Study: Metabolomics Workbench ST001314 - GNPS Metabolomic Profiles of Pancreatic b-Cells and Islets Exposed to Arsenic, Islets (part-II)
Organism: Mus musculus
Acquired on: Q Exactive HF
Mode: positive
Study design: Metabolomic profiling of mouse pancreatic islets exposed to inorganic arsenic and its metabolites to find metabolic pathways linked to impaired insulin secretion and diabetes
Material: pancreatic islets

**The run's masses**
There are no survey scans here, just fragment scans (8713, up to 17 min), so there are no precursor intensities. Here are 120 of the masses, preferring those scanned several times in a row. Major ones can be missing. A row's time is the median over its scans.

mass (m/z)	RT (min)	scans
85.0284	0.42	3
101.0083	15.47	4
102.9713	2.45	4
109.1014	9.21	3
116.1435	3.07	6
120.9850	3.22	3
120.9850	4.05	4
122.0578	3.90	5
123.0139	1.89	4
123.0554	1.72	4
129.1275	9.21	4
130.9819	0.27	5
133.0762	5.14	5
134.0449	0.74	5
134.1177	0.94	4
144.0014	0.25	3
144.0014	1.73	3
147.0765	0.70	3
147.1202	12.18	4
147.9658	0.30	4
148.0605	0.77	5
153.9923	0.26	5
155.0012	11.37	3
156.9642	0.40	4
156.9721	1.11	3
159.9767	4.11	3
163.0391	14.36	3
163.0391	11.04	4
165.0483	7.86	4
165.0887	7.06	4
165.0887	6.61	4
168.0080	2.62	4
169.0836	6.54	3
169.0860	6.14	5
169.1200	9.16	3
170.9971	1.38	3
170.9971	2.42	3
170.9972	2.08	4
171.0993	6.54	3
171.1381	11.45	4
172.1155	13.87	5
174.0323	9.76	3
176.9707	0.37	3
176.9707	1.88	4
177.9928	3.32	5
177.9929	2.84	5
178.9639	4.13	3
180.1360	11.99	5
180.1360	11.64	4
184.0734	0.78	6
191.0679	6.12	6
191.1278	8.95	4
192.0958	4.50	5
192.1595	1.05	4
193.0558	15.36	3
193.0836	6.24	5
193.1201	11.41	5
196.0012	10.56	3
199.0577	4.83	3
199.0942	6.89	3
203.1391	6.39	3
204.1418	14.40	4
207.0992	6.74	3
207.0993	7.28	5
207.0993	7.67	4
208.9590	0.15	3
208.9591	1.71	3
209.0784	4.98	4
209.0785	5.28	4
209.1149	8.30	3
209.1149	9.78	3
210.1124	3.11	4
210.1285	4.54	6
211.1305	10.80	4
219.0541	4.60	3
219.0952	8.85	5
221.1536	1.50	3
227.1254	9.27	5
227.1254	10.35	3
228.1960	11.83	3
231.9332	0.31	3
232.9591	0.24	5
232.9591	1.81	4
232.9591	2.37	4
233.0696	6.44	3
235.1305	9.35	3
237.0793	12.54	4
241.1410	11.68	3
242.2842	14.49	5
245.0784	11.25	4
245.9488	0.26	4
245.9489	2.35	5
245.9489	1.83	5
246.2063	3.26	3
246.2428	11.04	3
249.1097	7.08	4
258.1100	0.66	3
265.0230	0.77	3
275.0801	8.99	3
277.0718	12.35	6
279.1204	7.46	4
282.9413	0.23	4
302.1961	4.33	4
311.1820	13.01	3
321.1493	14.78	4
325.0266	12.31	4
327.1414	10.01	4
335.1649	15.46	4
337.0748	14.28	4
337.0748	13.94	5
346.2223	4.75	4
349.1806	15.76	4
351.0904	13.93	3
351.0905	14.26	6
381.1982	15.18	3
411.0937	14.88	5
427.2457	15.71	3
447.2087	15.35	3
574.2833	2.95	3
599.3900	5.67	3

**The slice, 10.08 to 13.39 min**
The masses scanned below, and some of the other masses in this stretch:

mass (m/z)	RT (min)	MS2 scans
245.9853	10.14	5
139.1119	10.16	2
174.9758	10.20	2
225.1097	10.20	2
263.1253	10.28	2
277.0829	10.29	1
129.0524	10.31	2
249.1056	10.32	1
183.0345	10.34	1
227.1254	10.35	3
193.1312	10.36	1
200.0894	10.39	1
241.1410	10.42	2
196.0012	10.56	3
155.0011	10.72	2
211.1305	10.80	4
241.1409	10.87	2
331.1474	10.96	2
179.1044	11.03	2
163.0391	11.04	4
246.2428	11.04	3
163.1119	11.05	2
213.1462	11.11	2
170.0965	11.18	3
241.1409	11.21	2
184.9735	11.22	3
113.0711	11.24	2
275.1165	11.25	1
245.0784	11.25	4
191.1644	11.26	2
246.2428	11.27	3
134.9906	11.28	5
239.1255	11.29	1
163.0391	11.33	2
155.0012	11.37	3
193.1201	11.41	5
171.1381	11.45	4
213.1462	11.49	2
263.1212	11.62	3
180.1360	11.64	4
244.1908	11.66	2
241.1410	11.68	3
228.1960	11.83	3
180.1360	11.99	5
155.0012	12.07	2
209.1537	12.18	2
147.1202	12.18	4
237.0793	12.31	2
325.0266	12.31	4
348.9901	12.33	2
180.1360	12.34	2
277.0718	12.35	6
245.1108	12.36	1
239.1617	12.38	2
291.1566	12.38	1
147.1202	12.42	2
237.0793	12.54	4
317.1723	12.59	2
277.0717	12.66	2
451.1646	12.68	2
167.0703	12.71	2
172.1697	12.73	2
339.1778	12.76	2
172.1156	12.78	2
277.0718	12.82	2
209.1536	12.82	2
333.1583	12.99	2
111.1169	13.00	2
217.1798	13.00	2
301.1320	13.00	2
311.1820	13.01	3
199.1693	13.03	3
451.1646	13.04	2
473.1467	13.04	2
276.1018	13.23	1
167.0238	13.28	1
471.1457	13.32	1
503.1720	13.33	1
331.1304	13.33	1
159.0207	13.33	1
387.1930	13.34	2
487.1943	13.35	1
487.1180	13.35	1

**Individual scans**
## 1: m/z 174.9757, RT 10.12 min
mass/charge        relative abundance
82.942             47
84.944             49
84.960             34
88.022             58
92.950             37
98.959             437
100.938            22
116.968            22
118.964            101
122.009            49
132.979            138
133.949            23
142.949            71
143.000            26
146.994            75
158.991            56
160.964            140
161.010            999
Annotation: Reads as inorganic or metal-containing ion. Estimated probability 0.80.

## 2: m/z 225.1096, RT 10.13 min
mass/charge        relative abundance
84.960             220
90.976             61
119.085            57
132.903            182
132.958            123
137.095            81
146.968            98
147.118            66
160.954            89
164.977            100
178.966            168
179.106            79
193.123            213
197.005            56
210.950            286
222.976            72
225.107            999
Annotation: Reads as inorganic or metal-containing ion. Estimated probability 0.80.

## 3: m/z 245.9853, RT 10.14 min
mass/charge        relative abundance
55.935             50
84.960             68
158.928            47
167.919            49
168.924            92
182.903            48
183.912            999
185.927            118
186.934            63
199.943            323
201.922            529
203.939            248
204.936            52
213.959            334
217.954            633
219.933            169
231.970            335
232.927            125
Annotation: Reads as inorganic or metal-containing ion. Estimated probability 0.80.

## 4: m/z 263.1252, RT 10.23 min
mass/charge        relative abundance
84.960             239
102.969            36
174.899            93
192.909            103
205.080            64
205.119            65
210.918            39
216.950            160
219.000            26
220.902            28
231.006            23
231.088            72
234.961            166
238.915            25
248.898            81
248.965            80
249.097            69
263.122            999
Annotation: Reads as inorganic or metal-containing ion. Estimated probability 0.80.

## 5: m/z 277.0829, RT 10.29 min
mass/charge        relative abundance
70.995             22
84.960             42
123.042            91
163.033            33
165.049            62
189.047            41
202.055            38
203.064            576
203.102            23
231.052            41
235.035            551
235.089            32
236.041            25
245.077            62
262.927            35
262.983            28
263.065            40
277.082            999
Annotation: Precursor loses C3H6 to 235.035. Ranked ion formulas (unconfirmed): C14H17N2S2+ 0.10.

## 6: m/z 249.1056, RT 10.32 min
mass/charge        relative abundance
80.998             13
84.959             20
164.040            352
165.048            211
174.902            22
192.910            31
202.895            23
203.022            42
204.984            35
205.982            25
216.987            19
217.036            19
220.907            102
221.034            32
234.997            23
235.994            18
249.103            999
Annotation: Ranked ion formulas (unconfirmed): C13H17N2OS+ 0.17.

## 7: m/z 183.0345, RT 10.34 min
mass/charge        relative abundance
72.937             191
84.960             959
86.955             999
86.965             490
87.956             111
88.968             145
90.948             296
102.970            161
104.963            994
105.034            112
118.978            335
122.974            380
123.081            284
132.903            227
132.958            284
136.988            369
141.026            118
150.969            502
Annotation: Reads as inorganic or metal-containing ion. Estimated probability 0.80.

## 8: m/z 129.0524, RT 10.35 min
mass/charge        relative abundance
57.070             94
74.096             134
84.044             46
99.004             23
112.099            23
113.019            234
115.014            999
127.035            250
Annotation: Probably not a sample metabolite as such: magnesium adduct ion, MgC6H10Na+. Estimated probability 0.62.

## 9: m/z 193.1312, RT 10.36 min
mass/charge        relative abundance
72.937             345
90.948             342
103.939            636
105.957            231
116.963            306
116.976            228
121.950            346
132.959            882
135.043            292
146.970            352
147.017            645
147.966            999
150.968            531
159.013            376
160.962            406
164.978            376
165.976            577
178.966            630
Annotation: Reads as inorganic or metal-containing ion. Estimated probability 0.80.

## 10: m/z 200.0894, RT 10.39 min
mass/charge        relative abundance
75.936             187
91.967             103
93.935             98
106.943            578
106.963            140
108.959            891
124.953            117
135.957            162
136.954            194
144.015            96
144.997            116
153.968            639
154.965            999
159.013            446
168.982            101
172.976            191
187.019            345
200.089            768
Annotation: Reads as inorganic or metal-containing ion. Estimated probability 0.80.

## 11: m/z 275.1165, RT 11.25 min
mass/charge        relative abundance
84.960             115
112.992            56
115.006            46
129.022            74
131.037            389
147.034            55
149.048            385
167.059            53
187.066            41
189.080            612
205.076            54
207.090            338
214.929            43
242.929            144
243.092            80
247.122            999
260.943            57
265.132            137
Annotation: Probably not a sample metabolite as such: calcium adduct ion, CaC11H23O5+. Estimated probability 0.63.

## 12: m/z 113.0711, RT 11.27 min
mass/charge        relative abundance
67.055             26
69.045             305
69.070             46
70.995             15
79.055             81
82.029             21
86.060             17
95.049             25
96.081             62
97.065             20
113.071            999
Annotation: Tentatively OCCn1ccnc1 (C5H8N2O, [M+H]+). Estimated probability 0.57.
Structure candidates for C5H8N2O [M+H]+, most likely first: OCCn1ccnc1 0.57; something else 0.43
Peaks: 113.071 C5H9N2O+ (precursor); 86.060 C4H8NO+ loss of HCN; 82.029 C4H4NO+ loss of CH5N; 69.045 C3H5N2+ loss of C2H4O

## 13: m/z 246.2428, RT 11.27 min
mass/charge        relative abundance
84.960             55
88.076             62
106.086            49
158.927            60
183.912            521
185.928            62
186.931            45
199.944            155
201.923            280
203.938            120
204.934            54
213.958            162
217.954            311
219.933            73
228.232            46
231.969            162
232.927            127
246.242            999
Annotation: Tentative composition C14H32NO2+. Some main peaks are unassigned, so the spectrum may be mixed.

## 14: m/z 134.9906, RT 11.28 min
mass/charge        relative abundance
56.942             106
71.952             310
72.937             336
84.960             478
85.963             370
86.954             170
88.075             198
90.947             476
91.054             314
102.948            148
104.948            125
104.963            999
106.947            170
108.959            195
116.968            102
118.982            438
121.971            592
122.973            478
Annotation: Reads as inorganic or metal-containing ion. Estimated probability 0.80.

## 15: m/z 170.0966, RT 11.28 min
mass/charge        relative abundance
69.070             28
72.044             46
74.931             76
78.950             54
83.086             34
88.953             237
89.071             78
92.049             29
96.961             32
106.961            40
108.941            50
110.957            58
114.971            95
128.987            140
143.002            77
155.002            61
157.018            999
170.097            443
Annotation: Tentative composition C12H12N+. Some main peaks are unassigned, so the spectrum may be mixed.

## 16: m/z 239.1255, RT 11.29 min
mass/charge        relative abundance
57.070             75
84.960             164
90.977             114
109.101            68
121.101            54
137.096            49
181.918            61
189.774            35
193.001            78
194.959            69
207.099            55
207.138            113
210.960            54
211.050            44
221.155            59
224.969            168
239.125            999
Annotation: Ion formula C11H20NaO4+; adduct and structure open. Another ion of the same compound would help confirm this.

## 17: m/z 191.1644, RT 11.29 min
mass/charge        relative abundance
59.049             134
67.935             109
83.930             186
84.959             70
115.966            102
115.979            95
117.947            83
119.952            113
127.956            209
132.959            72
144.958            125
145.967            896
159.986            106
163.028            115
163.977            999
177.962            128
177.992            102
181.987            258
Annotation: Tentative composition C10H23O3+. This spectrum alone may not be enough to confirm it. Some main peaks are unassigned, so the spectrum may be mixed.

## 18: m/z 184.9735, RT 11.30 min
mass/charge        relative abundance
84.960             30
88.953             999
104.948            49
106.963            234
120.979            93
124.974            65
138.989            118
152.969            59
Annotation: Reads as inorganic or metal-containing ion. Estimated probability 0.80.

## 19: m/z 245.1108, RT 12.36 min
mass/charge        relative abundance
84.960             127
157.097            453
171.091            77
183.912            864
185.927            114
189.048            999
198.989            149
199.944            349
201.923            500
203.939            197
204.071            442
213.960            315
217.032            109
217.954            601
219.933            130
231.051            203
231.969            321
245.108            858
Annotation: Precursor loses C4H8 to 189.048.

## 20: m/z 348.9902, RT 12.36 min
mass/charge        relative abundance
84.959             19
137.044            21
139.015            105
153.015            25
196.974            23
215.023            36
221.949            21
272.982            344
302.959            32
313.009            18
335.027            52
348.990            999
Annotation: [M+Na]+ of C9H18Cl3O4P; probably Tris(1-chloro-2-propyl)phosphate, CC(CCl)OP(=O)(OC(C)CCl)OC(C)CCl or a near isomer. Estimated probability 0.74. Class: Organic phosphoric acids and derivatives.
Structure candidates for C9H18Cl3O4P [M+Na]+, most likely first: Tris(1-chloro-2-propyl)phosphate, CC(CCl)OP(=O)(OC(C)CCl)OC(C)CCl 0.47; Tris(3-chloropropyl) phosphate, O=P(OCCCCl)(OCCCCl)OCCCCl 0.07; bis(1-chloropropan-2-yl) 2-chloropropyl phosphate, CC(Cl)COP(=O)(OC(C)CCl)OC(C)CCl 0.06; Tris(2-chloropropyl) phosphate, CC(Cl)COP(=O)(OCC(C)Cl)OCC(C)Cl 0.06; something else 0.34

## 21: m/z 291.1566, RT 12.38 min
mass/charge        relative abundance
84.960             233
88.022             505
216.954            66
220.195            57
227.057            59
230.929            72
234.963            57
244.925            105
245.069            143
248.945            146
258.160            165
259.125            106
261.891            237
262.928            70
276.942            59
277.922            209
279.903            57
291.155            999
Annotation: Tentative composition C15H24NaO4+. Another ion of the same compound would help confirm this. Some main peaks are unassigned, so the spectrum may be mixed.

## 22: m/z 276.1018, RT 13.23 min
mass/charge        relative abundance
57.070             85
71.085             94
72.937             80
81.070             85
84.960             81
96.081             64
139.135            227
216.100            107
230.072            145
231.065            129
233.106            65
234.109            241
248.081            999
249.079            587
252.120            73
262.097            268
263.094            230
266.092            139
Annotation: Probably not a sample metabolite as such: iron adduct ion, FeC11H24O4+. Estimated probability 0.86.

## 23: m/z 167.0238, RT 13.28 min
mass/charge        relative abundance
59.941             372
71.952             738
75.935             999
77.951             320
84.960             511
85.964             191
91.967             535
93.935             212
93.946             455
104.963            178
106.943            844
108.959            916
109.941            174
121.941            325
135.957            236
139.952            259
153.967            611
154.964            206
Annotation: Reads as inorganic or metal-containing ion. Estimated probability 0.80.

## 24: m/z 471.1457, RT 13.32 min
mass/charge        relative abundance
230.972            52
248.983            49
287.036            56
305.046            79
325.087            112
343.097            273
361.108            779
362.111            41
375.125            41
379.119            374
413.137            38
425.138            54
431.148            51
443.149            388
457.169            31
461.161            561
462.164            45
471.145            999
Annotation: Precursor loses CO to 443.149, C6H10O4 to 325.087.

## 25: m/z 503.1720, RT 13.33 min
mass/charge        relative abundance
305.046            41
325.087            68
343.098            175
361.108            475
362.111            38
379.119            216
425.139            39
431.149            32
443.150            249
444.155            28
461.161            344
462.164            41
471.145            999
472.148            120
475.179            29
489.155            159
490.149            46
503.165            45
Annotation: Precursor loses CH4O to 471.145, C2H2O to 461.161, C2H4O2 to 443.150.

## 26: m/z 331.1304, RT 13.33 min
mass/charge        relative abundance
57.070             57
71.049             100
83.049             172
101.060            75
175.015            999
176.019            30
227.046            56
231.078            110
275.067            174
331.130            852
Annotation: Precursor loses C4H8 to 275.067. Ranked ion formulas (unconfirmed): C15H24O6P+ 0.67; C20H20NaO3+ 0.26. Top candidate: [M+H]+ of C15H23O6P. If C15H24O6P+: fragments: 275.067 C11H16O6P+, 231.078 C10H16O4P+, 227.046 C10H12O4P+, 175.015 C6H8O4P+, 101.060 C5H9O2+, 83.049 C5H7O+, 71.049 C4H7O+, 57.070 C4H9+.

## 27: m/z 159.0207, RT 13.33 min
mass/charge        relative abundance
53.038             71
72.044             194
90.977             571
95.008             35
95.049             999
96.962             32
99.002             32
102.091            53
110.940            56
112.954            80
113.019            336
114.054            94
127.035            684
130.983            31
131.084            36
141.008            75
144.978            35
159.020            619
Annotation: Tentative composition C6H8O3P+. Possibly formed in the source.

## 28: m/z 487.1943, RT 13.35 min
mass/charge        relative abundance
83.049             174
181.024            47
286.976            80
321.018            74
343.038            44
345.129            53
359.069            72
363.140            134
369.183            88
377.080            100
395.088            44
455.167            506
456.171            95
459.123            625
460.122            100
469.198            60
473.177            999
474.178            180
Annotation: Precursor loses CH4O to 455.167.

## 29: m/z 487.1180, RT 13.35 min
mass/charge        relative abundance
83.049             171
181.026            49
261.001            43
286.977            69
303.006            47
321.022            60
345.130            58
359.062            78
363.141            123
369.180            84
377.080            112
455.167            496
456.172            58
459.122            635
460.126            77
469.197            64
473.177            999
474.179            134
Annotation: Precursor loses CO to 459.122.

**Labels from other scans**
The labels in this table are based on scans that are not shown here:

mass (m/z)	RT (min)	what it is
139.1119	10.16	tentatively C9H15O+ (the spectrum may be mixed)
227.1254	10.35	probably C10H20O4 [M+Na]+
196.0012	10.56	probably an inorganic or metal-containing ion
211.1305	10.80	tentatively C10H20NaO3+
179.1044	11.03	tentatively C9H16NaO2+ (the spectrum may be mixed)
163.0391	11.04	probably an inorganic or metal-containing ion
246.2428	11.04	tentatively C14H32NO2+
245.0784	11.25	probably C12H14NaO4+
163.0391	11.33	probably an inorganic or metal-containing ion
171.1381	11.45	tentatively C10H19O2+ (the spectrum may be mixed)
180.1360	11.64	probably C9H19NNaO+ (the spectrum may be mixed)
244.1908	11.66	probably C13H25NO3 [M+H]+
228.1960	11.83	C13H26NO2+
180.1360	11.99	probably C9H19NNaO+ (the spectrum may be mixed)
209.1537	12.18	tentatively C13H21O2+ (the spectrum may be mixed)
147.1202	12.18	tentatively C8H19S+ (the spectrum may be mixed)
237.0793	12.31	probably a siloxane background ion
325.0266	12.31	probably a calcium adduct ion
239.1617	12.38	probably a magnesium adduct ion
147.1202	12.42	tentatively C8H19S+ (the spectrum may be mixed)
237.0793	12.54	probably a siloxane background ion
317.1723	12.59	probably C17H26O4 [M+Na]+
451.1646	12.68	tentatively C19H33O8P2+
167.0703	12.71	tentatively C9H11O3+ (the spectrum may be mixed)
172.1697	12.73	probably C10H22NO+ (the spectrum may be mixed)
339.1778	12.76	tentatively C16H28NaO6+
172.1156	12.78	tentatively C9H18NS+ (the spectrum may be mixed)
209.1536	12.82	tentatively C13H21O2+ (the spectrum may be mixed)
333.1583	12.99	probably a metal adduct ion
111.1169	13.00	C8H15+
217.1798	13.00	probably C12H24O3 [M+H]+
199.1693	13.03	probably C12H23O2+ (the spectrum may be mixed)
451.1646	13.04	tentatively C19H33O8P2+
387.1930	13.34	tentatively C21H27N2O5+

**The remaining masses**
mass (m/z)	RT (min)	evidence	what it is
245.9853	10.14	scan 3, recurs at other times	probably an inorganic or metal-containing ion (perhaps background, or a peak's tail)
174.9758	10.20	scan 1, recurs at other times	probably an inorganic or metal-containing ion (perhaps background, or a peak's tail)
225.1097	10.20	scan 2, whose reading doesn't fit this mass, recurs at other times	unknown (perhaps background, or a peak's tail)
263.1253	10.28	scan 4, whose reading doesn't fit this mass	unknown
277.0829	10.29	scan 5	unknown
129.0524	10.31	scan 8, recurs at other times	probably a magnesium adduct ion (perhaps background, or a peak's tail)
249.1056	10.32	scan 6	unknown
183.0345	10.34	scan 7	probably an inorganic or metal-containing ion
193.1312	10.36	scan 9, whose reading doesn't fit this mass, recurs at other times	unknown (perhaps background, or a peak's tail)
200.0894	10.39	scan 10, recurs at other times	probably an inorganic or metal-containing ion (perhaps background, or a peak's tail)
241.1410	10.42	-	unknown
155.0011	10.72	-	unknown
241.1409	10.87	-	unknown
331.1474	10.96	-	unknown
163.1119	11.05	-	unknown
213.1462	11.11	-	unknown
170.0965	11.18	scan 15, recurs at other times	tentatively C12H12N+ (the spectrum may be mixed) (perhaps background, or a peak's tail)
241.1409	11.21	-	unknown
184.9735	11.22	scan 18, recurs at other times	probably an inorganic or metal-containing ion (perhaps background, or a peak's tail)
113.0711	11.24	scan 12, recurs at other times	tentatively OCCn1ccnc1, C5H8N2O [M+H]+ (perhaps background, or a peak's tail)
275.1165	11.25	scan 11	probably a calcium adduct ion
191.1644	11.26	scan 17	tentatively C10H23O3+ (the spectrum may be mixed)
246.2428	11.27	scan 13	tentatively C14H32NO2+ (the spectrum may be mixed)
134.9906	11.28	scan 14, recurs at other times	probably an inorganic or metal-containing ion (perhaps background, or a peak's tail)
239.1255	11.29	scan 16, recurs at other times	probably C11H20NaO4+ (perhaps background, or a peak's tail)
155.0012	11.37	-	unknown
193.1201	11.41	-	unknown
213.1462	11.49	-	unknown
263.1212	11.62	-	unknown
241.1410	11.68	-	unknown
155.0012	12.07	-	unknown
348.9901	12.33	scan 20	likely Tris(1-chloro-2-propyl)phosphate or an isomer, C9H18Cl3O4P [M+Na]+, usually a lab contaminant
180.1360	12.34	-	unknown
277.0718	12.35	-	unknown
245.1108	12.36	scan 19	unknown
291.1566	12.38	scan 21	tentatively C15H24NaO4+ (the spectrum may be mixed)
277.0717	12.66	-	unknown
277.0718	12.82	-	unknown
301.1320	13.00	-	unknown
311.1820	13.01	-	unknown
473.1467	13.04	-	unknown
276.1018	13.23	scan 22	probably an iron adduct ion
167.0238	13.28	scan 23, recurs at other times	probably an inorganic or metal-containing ion (perhaps background, or a peak's tail)
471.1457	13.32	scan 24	unknown
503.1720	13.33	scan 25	unknown
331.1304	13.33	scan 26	unknown
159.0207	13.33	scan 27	tentatively C6H8O3P+
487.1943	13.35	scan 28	unknown
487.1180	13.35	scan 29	unknown